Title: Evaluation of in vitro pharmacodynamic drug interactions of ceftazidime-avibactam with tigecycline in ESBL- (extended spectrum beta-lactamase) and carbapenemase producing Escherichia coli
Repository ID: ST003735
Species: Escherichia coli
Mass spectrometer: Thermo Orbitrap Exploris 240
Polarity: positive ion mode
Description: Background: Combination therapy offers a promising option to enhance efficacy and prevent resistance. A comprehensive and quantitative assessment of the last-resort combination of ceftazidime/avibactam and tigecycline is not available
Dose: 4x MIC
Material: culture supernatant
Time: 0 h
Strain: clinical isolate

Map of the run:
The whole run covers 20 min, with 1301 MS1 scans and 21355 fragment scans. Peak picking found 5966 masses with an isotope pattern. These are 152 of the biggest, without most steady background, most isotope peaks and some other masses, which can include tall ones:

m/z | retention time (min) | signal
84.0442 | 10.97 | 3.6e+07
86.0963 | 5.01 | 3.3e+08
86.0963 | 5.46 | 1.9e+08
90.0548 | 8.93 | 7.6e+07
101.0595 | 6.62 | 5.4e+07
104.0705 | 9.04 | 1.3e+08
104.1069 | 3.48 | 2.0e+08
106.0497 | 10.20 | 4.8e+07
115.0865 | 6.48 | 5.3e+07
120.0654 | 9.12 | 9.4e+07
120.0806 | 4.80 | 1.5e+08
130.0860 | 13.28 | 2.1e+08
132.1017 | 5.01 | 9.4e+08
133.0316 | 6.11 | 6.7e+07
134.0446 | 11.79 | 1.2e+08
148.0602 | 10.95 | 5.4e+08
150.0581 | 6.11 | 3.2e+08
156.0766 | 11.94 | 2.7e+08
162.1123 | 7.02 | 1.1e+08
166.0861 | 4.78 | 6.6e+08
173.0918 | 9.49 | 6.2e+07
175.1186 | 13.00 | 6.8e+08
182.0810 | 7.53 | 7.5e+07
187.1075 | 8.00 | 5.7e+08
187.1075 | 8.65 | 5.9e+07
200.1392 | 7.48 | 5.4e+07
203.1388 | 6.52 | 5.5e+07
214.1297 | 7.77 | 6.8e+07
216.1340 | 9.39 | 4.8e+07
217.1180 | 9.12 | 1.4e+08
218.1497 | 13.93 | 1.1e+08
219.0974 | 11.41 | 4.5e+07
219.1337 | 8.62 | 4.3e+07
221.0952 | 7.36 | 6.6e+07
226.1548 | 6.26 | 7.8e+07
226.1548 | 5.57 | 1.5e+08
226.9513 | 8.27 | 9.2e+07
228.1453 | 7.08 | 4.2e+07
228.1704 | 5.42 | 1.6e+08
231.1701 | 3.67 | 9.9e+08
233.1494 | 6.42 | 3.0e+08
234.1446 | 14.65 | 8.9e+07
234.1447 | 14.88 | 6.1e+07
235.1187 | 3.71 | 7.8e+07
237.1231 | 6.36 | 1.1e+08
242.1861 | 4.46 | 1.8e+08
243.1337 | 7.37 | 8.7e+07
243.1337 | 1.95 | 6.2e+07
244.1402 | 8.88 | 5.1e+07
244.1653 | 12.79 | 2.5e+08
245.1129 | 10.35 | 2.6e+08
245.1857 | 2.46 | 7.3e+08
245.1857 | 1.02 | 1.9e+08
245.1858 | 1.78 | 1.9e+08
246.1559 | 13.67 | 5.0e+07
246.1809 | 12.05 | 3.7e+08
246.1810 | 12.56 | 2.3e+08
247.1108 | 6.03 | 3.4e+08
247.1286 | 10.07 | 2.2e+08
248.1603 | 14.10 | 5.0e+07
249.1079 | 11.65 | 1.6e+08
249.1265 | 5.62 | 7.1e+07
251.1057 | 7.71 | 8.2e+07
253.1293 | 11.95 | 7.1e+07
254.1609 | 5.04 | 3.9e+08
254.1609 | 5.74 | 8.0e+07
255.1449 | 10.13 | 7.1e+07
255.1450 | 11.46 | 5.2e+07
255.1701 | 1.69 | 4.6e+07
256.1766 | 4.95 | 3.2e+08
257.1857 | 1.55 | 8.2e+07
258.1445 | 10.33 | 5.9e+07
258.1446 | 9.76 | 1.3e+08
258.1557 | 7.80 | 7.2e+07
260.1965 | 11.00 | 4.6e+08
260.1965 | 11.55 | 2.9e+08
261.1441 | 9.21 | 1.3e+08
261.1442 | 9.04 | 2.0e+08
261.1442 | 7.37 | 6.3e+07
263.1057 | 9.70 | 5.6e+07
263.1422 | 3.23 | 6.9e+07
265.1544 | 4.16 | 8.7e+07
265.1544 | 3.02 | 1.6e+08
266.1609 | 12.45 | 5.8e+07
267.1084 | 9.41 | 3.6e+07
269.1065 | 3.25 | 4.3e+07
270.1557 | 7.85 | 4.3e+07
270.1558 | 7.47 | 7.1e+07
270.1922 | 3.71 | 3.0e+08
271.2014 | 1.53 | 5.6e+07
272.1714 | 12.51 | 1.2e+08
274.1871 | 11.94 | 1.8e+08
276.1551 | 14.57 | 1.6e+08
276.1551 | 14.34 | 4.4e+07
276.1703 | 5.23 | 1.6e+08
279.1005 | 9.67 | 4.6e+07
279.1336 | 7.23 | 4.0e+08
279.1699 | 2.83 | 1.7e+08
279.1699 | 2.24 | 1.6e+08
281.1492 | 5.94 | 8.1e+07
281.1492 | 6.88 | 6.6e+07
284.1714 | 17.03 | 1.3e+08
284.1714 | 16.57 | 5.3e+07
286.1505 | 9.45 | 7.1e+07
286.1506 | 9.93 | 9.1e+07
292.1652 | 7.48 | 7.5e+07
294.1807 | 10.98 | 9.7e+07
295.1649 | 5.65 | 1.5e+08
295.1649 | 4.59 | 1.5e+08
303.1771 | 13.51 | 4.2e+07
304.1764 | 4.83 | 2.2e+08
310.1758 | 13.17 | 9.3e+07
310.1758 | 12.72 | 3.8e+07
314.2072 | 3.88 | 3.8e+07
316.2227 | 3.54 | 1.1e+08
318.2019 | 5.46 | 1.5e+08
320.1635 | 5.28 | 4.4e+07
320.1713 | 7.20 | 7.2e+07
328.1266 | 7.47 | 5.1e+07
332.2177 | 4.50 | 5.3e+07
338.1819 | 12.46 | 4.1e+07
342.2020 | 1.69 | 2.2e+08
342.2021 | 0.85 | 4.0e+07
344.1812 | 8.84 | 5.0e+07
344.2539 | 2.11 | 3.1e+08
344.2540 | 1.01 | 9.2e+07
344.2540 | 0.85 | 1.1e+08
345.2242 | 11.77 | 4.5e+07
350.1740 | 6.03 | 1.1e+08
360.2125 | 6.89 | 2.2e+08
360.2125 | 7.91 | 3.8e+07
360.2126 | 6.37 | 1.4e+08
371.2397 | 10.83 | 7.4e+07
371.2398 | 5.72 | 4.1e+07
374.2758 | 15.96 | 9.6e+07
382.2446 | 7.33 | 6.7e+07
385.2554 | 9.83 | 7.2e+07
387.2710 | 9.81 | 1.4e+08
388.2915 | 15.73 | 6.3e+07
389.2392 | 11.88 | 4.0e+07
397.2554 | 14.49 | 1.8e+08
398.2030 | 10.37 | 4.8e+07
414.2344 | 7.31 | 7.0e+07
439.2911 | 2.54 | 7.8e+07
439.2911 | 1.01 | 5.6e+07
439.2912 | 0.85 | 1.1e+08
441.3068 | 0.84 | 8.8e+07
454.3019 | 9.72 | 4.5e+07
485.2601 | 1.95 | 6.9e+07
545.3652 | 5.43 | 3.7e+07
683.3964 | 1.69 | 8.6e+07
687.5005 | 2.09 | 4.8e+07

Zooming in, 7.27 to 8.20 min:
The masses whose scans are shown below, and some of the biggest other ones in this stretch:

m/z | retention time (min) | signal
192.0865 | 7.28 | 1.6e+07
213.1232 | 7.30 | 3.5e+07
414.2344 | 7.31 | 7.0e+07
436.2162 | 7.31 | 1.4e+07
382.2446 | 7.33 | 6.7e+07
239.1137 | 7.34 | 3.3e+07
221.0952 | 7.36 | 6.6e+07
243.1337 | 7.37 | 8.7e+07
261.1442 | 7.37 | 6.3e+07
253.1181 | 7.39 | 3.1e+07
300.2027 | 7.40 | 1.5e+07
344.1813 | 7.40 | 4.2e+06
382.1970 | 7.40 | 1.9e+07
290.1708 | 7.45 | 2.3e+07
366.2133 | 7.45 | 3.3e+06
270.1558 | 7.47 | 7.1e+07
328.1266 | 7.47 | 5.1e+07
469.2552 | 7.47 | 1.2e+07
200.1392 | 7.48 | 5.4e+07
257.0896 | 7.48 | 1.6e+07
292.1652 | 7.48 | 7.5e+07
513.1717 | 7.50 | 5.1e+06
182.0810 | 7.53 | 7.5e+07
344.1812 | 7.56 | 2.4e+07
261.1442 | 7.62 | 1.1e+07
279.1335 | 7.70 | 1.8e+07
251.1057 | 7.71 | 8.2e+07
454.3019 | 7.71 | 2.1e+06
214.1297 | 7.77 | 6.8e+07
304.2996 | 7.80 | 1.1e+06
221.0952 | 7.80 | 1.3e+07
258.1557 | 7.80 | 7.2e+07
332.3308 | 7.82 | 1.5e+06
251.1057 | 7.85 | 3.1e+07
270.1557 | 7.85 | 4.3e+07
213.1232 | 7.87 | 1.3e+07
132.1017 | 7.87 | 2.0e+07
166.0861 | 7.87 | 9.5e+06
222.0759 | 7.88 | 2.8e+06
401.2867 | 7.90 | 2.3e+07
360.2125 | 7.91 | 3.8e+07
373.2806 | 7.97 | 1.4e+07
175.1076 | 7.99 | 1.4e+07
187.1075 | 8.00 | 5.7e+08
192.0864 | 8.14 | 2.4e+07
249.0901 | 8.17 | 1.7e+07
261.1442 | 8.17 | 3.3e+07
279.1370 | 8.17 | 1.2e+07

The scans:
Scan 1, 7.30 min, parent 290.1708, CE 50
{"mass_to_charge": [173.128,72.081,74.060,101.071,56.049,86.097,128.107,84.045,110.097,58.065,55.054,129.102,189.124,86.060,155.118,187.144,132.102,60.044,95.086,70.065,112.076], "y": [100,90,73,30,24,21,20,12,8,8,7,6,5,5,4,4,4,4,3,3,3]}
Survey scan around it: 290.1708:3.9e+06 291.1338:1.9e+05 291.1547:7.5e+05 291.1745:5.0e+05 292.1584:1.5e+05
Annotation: [M+H]+ of C12H23N3O5; a weak lead is Thr-Val-Ala, CC(NC(=O)C(NC(=O)C(N)C(C)O)C(C)C)C(=O)O or something close to it.
Assigned peaks: 187.144 C9H19N2O2+ loss of C3H5NO3 | 173.128 C8H17N2O2+ loss of C4H7NO3 | 155.118 C8H15N2O+ loss of C4H9NO4 | 129.102 C6H13N2O+ loss of C6H11NO4 | 128.107 C7H14NO+ loss of C5H10N2O4 | 110.097 C7H12N+ loss of C5H12N2O5 | 101.071 C4H9N2O+ loss of C8H15NO4 | 86.097 C5H12N+ | 86.060 C4H8NO+ | 84.045 C4H6NO+ | 74.060 C3H8NO+ | 72.081 C4H10N+ | 58.065 C3H8N+ | 56.049 C3H6N+ | 55.054 C4H7+

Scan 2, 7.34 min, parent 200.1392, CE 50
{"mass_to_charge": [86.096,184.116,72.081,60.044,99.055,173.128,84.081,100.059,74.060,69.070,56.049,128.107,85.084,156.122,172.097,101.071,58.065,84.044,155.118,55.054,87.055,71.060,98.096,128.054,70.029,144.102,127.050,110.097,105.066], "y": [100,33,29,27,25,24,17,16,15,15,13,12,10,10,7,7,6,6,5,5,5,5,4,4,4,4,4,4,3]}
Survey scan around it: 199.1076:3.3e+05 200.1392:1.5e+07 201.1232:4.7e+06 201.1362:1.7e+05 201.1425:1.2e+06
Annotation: Ion formula probably C9H18N3O2+. Class: Carboxylic acids and derivatives.
Assigned peaks: 173.128 C8H17N2O2+ loss of HCN | 155.118 C8H15N2O+ loss of CH3NO | 128.107 C7H14NO+ loss of C2H4N2O | 101.071 C4H9N2O+ loss of C5H9NO | 99.055 C4H7N2O+ loss of C5H11NO | 98.096 C6H12N+ loss of C3H6N2O2 | 87.055 C3H7N2O+ loss of C6H11NO | 86.096 C5H12N+ loss of C4H6N2O2 | 84.081 C5H10N+ loss of C4H8N2O2 | 84.044 C4H6NO+ loss of C5H12N2O | 74.060 C3H8NO+ loss of C6H10N2O | 72.081 C4H10N+ loss of C5H8N2O2 | 71.060 C3H7N2+ loss of C6H11NO2 | 69.070 C5H9+ loss of C4H9N3O2 | 60.044 C2H6NO+ loss of C7H12N2O | 58.065 C3H8N+ loss of C6H10N2O2 | 56.049 C3H6N+ loss of C6H12N2O2 | 55.054 C4H7+ loss of C5H11N3O2

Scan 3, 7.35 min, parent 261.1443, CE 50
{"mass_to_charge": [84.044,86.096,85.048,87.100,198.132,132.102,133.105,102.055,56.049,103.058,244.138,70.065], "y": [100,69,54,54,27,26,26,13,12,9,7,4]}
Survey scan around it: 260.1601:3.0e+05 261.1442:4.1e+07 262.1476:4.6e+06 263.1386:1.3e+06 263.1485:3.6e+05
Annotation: Likely gamma-Glutamylleucine, CC(C)CC(NC(=O)CCC(N)C(=O)O)C(=O)O or a close isomer (C11H20N2O5, [M+H]+). Class: Carboxylic acids and derivatives.
Assigned peaks: 132.102 C6H14NO2+ loss of C5H7NO3 | 102.055 C4H8NO2+ loss of C7H13NO3 | 86.096 C5H12N+ loss of C6H9NO5 | 84.044 C4H6NO+ loss of C7H15NO4 | 56.049 C3H6N+
Structure candidates for C11H20N2O5 [M+H]+, most likely first: gamma-Glutamylleucine, CC(C)CC(NC(=O)CCC(N)C(=O)O)C(=O)O 0.17 | Glu-Leu, CC(C)CC(NC(=O)C(N)CCC(=O)O)C(=O)O 0.04 | gamma-Glu-Ile, CCC(C)C(NC(=O)CCC(N)C(=O)O)C(=O)O 0.04 | something else 0.75

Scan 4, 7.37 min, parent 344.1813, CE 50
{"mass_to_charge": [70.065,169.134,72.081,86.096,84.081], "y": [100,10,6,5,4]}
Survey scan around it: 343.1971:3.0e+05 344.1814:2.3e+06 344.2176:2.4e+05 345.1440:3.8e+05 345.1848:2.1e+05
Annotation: Likely Pro-Val-Glu, CC(C)C(NC(=O)C1CCCN1)C(=O)NC(CCC(=O)O)C(=O)O or a close isomer (C15H25N3O6, [M+H]+).
Assigned peaks: 169.134 C9H17N2O+ loss of C6H9NO5 | 86.096 C5H12N+ | 84.081 C5H10N+ | 72.081 C4H10N+ | 70.065 C4H8N+

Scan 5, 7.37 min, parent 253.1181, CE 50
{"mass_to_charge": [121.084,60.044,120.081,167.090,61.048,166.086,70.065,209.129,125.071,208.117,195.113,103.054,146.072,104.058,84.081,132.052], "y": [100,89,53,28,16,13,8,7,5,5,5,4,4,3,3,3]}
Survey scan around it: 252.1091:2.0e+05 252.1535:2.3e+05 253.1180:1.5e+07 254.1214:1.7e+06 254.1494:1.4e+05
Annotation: The ion is C12H17N2O4+. Class: Carboxylic acids and derivatives.
Assigned peaks: 195.113 C10H15N2O2+ loss of C2H2O2 | 166.086 C9H12NO2+ loss of C3H5NO2 | 125.071 C6H9N2O+ loss of C6H8O3 | 120.081 C8H10N+ loss of C4H7NO4 | 70.065 C4H8N+ loss of C8H9NO4 | 60.044 C2H6NO+ loss of C10H11NO3

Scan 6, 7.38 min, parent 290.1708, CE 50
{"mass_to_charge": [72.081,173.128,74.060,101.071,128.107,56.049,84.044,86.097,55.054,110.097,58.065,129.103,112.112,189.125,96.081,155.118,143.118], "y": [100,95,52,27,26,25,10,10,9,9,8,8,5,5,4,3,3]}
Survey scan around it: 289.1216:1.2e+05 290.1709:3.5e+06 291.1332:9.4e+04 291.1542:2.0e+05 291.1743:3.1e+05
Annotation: [M+H]+ of C12H23N3O5; a weak lead is Thr-Val-Ala, CC(NC(=O)C(NC(=O)C(N)C(C)O)C(C)C)C(=O)O or something close to it.
Assigned peaks: 173.128 C8H17N2O2+ loss of C4H7NO3 | 129.103 C6H13N2O+ loss of C6H11NO4 | 128.107 C7H14NO+ loss of C5H10N2O4 | 112.112 C7H14N+ loss of C5H10N2O5 | 110.097 C7H12N+ loss of C5H12N2O5 | 101.071 C4H9N2O+ loss of C8H15NO4 | 86.097 C5H12N+ | 84.044 C4H6NO+ | 74.060 C3H8NO+ | 72.081 C4H10N+ | 58.065 C3H8N+ | 56.049 C3H6N+ | 55.054 C4H7+

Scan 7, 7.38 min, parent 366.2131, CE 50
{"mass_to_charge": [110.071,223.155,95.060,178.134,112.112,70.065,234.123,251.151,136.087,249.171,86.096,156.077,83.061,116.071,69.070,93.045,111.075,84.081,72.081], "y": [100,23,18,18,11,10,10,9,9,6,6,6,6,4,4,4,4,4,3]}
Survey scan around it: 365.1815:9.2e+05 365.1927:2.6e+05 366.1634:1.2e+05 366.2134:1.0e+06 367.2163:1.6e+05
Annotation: [M+H]+ of C17H27N5O4; a weak lead is CCC(C)C(N)C(=O)NC(Cc1cnc[nH]1)C(=O)N1CCCC1C(=O)O or something close to it.
Assigned peaks: 249.171 C13H21N4O+ loss of C4H7NO3 | 234.123 C12H16N3O2+ loss of C5H12N2O2 | 223.155 C11H19N4O+ loss of C6H9NO3 | 178.134 C10H16N3+ loss of C7H12N2O4 | 156.077 C6H10N3O2+ | 136.087 C7H10N3+ | 116.071 C5H10NO2+ | 112.112 C7H14N+ | 110.071 C5H8N3+ | 95.060 C5H7N2+ | 86.096 C5H12N+ | 83.061 C4H7N2+ | 70.065 C4H8N+
Structure candidates for C17H27N5O4 [M+H]+, most likely first: CCC(C)C(N)C(=O)NC(Cc1cnc[nH]1)C(=O)N1CCCC1C(=O)O 0.10 | CCC(C)C(NC(=O)C(N)Cc1cnc[nH]1)C(=O)N1CCCC1C(=O)O 0.07 | something else 0.83

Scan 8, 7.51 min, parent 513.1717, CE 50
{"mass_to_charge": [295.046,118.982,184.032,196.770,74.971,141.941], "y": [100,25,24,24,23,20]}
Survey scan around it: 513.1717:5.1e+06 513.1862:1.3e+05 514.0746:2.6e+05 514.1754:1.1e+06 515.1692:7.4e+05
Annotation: Tentative formulas, best first: C23H33N2O7S2+ 0.42.

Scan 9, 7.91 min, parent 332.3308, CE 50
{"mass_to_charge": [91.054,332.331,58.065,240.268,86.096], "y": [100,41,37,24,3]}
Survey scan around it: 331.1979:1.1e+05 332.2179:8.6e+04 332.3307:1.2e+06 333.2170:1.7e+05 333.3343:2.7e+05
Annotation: The ion is C23H42N+. Class: Benzene and substituted derivatives.
Assigned peaks: 332.331 C23H42N+ precursor | 240.268 C16H34N+ loss of C7H8 | 91.054 C7H7+ | 58.065 C3H8N+

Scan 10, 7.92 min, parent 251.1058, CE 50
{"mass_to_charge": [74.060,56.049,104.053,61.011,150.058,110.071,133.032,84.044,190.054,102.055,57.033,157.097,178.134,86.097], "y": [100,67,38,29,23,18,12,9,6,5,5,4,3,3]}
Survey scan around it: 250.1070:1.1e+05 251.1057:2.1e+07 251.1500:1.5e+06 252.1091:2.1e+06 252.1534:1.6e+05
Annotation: Tentative: Thr-Met (C9H18N2O4S, [M+H]+), CSCCC(NC(=O)C(N)C(C)O)C(=O)O, or a close isomer. (Organic acids and derivatives / Carboxylic acids and derivatives).
Assigned peaks: 190.054 C7H12NO3S+ loss of C2H7NO | 157.097 C7H13N2O2+ loss of C2H6O2S | 150.058 C5H12NO2S+ loss of C4H7NO2 | 133.032 C5H9O2S+ loss of C4H10N2O2 | 104.053 C4H10NS+ loss of C5H9NO4 | 102.055 C4H8NO2+ loss of C5H11NO2S | 86.097 C5H12N+ loss of C4H7NO4S | 84.044 C4H6NO+ loss of C5H13NO3S | 74.060 C3H8NO+ loss of C6H11NO3S | 61.011 C2H5S+ loss of C7H14N2O4 | 57.033 C3H5O+ loss of C6H14N2O3S | 56.049 C3H6N+ loss of C6H13NO4S

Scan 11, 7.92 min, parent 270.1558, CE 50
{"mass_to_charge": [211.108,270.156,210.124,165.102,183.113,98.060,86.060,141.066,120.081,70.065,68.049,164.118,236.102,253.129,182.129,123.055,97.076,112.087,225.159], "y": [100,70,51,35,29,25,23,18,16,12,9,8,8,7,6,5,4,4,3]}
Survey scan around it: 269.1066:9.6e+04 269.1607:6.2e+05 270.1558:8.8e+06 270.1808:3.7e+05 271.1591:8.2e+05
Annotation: Likely formula C11H19N5O3 ([M+H]+, ion C11H20N5O3+). Class: Carboxylic acids and derivatives.
Assigned peaks: 270.156 C11H20N5O3+ precursor | 253.129 C11H17N4O3+ loss of NH3 | 211.108 C10H15N2O3+ loss of CH5N3 | 210.124 C10H16N3O2+ loss of CH4N2O | 183.113 C9H15N2O2+ loss of C2H5N3O | 182.129 C9H16N3O+ loss of C2H4N2O2 | 165.102 C9H13N2O+ loss of C2H7N3O2 | 164.118 C9H14N3+ loss of C2H6N2O3 | 141.066 C6H9N2O2+ loss of C5H11N3O | 123.055 C6H7N2O+ loss of C5H13N3O2 | 120.081 C8H10N+ loss of C3H10N4O3 | 98.060 C5H8NO+ loss of C6H12N4O2 | 86.060 C4H8NO+ loss of C7H12N4O2 | 70.065 C4H8N+ | 68.049 C4H6N+
Structure candidates for C11H19N5O3 [M+H]+, most likely first: N=C(N)NCCCC1NC(=O)C2CC(O)CN2C1=O (in silico) 0.20 | something else 0.80

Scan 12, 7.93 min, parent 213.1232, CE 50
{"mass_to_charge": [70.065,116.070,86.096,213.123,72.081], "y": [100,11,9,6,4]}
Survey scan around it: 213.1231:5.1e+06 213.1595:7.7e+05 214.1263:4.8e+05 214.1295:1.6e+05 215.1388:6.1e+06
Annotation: The ion is C10H17N2O3+. Class: Carboxylic acids and derivatives.
Assigned peaks: 213.123 C10H17N2O3+ precursor | 116.070 C5H10NO2+ loss of C5H7NO | 86.096 C5H12N+ loss of C5H5NO3 | 70.065 C4H8N+ loss of C6H9NO3

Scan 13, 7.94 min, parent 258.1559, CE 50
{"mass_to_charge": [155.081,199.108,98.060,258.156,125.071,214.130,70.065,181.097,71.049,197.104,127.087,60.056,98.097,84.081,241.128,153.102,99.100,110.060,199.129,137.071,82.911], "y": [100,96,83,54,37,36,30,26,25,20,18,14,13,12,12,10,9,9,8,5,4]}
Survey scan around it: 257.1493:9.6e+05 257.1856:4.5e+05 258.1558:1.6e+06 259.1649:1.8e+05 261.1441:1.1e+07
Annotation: Likely formula C10H19N5O3 ([M+H]+, ion C10H20N5O3+).
Assigned peaks: 258.156 C10H20N5O3+ precursor | 241.128 C10H17N4O3+ loss of NH3 | 214.130 C8H16N5O2+ loss of C2H4O | 199.108 C9H15N2O3+ loss of CH5N3 | 197.104 C8H13N4O2+ loss of C2H7NO | 181.097 C9H13N2O2+ loss of CH7N3O | 155.081 C7H11N2O2+ loss of C3H9N3O | 153.102 C8H13N2O+ loss of C2H7N3O2 | 137.071 C7H9N2O+ loss of C3H11N3O2 | 127.087 C6H11N2O+ loss of C4H9N3O2 | 125.071 C6H9N2O+ loss of C4H11N3O2 | 110.060 C6H8NO+ loss of C4H12N4O2 | 98.097 C6H12N+ loss of C4H8N4O3 | 98.060 C5H8NO+ loss of C5H12N4O2 | 84.081 C5H10N+ loss of C5H10N4O3 | 71.049 C4H7O+ loss of C6H13N5O2 | 70.065 C4H8N+ loss of C6H12N4O3
Structure candidates for C10H19N5O3 [M+H]+, most likely first: CC(O)C1NC(=O)C(CCCNC(=N)N)NC1=O (in silico) 0.22 | something else 0.78

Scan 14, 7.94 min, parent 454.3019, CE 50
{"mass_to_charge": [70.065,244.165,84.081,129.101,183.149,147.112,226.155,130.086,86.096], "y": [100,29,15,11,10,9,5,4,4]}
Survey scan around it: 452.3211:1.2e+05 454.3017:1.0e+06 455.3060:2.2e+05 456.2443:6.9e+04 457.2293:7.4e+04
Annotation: The ion is C22H40N5O5+. Class: Polypeptides.
Assigned peaks: 244.165 C11H22N3O3+ | 226.155 C11H20N3O2+ | 183.149 C10H19N2O+ | 147.112 C6H15N2O2+ | 129.101 C6H13N2O+ | 84.081 C5H10N+ | 70.065 C4H8N+

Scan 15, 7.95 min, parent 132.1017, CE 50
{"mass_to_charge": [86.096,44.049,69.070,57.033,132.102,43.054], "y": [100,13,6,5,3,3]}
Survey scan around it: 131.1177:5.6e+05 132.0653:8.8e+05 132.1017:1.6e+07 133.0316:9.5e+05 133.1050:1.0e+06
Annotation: C6H13NO2, [M+H]+: Leucine or an isomer (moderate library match). CC(C)CC(N)C(=O)O Could also be Norleucine (CCCCC(N)C(=O)O). Compound class: Organic acids and derivatives > Carboxylic acids and derivatives.
Assigned peaks: 132.102 C6H14NO2+ precursor | 86.096 C5H12N+ loss of CH2O2 | 69.070 C5H9+ loss of CH5NO2 | 44.049 C2H6N+ loss of C4H8O2 | 43.054 C3H7+ loss of C3H7NO2

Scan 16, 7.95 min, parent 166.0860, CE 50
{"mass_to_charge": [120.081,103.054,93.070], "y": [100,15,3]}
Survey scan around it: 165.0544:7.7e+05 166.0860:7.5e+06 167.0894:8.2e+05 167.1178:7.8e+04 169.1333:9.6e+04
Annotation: C9H11NO2, seen as [M+H]+. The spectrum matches Phenylalanine, NC(Cc1ccccc1)C(=O)O (MSI level 2).
Assigned peaks: 120.081 C8H10N+ loss of CH2O2 | 103.054 C8H7+ loss of CH5NO2 | 93.070 C7H9+ loss of C2H3NO2

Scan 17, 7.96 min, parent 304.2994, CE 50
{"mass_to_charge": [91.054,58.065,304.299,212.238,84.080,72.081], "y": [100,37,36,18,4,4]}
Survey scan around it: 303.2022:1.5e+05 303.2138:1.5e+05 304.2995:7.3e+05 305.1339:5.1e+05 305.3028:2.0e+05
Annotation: The ion is C21H38N+. Class: Benzene and substituted derivatives.
Assigned peaks: 304.299 C21H38N+ precursor | 212.238 C14H30N+ loss of C7H8 | 91.054 C7H7+ | 58.065 C3H8N+

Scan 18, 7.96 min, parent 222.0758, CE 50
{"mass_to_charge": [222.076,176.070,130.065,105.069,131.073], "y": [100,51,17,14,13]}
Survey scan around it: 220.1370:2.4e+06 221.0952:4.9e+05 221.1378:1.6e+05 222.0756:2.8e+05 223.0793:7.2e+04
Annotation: Likely formula C11H11NO4 ([M+H]+, ion C11H12NO4+).
Assigned peaks: 222.076 C11H12NO4+ precursor | 176.070 C10H10NO2+ loss of CH2O2 | 131.073 C9H9N+• | 130.065 C9H8N+ loss of C2H4O4 | 105.069 C8H9+ loss of C3H3NO4

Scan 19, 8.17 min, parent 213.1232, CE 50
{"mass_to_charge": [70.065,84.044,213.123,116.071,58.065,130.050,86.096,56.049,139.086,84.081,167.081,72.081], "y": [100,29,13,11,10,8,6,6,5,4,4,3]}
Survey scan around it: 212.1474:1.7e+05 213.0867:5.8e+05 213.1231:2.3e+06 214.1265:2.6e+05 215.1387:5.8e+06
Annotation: The ion is C10H17N2O3+. Class: Carboxylic acids and derivatives.
Assigned peaks: 213.123 C10H17N2O3+ precursor | 139.086 C7H11N2O+ loss of C3H6O2 | 130.050 C5H8NO3+ loss of C5H9N | 116.071 C5H10NO2+ loss of C5H7NO | 86.096 C5H12N+ loss of C5H5NO3 | 84.044 C4H6NO+ loss of C6H11NO2 | 70.065 C4H8N+ loss of C6H9NO3 | 58.065 C3H8N+ loss of C7H9NO3 | 56.049 C3H6N+ loss of C7H11NO3

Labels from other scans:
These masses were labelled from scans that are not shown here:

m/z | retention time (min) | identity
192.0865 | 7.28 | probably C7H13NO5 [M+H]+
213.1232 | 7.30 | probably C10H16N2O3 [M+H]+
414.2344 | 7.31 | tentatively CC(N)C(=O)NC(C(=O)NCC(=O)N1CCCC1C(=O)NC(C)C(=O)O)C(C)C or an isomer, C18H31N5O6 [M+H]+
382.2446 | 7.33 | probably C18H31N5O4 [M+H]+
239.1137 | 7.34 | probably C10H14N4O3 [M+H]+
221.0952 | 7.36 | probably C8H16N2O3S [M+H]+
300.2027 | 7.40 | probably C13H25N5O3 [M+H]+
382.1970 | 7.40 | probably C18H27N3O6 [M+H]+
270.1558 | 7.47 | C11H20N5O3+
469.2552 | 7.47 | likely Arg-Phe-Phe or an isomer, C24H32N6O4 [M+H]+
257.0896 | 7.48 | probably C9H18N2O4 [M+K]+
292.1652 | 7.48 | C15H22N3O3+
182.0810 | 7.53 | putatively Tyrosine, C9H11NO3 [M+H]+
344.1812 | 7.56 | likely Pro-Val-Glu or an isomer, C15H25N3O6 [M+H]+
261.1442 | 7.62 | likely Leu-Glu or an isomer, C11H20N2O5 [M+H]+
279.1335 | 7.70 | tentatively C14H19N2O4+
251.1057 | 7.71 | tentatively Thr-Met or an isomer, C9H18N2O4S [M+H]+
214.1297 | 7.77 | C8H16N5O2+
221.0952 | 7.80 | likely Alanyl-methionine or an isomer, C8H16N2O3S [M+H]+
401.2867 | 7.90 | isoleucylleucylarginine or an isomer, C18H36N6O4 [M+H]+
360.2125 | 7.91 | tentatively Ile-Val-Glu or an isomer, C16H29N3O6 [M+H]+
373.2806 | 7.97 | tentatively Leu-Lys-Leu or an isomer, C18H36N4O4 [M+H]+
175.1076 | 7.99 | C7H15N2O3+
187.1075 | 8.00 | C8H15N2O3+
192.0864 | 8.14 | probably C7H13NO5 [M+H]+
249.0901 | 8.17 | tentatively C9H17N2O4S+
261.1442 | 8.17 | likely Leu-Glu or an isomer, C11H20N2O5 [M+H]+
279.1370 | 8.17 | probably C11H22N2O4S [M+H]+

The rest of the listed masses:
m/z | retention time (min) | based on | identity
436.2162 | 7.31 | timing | probably [M+Na]+ of the molecule that gives 414.2344 (C18H31N5O6)
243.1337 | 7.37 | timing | probably [M+H-H2O]+ of the molecule that gives 261.1442 (likely gamma-Glutamylleucine or an isomer)
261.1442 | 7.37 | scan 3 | likely gamma-Glutamylleucine or an isomer, C11H20N2O5 [M+H]+
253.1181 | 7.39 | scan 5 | C12H17N2O4+
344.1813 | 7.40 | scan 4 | likely Pro-Val-Glu or an isomer, C15H25N3O6 [M+H]+
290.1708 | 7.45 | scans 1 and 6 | tentatively Thr-Val-Ala or an isomer, C12H23N3O5 [M+H]+
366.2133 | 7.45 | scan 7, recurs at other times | tentatively CCC(C)C(N)C(=O)NC(Cc1cnc[nH]1)C(=O)N1CCCC1C(=O)O or an isomer, C17H27N5O4 [M+H]+ (perhaps background, or a peak's tail)
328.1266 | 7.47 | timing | probably [M+K]+ of the molecule that gives 290.1708 (tentatively Thr-Val-Ala or an isomer)
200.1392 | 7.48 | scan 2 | tentatively C9H18N3O2+
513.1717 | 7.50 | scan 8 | no label
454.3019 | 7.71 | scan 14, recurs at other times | C22H40N5O5+ (perhaps background, or a peak's tail)
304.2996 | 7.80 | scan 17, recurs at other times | C21H38N+ (perhaps background, or a peak's tail)
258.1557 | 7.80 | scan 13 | probably C10H19N5O3 [M+H]+
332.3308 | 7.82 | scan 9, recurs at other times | C23H42N+ (perhaps background, or a peak's tail)
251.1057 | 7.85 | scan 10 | tentatively Thr-Met or an isomer, C9H18N2O4S [M+H]+
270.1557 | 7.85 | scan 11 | probably C11H19N5O3 [M+H]+
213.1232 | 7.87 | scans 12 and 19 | C10H17N2O3+
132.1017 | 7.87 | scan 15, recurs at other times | tentatively Leucine or an isomer, C6H13NO2 [M+H]+ (perhaps background, or a peak's tail)
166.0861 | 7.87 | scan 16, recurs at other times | putatively Phenylalanine, C9H11NO2 [M+H]+ (perhaps background, or a peak's tail)
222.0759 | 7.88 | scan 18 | probably C11H11NO4 [M+H]+

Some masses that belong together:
- At 7.31 min, 2 masses probably come from one molecule, tentatively CC(N)C(=O)NC(C(=O)NCC(=O)N1CCCC1C(=O)NC(C)C(=O)O)C(C)C or an isomer (C18H31N5O6): 414.2344 [M+H]+ and 436.2162 [M+Na]+.
- At 7.37 min, 2 masses probably come from one molecule, likely gamma-Glutamylleucine or an isomer (C11H20N2O5): 261.1442 [M+H]+ and 243.1337 [M+H-H2O]+.
- At 7.45 min, 2 masses probably come from one molecule, tentatively Thr-Val-Ala or an isomer (C12H23N3O5): 290.1708 [M+H]+ and 328.1266 [M+K]+.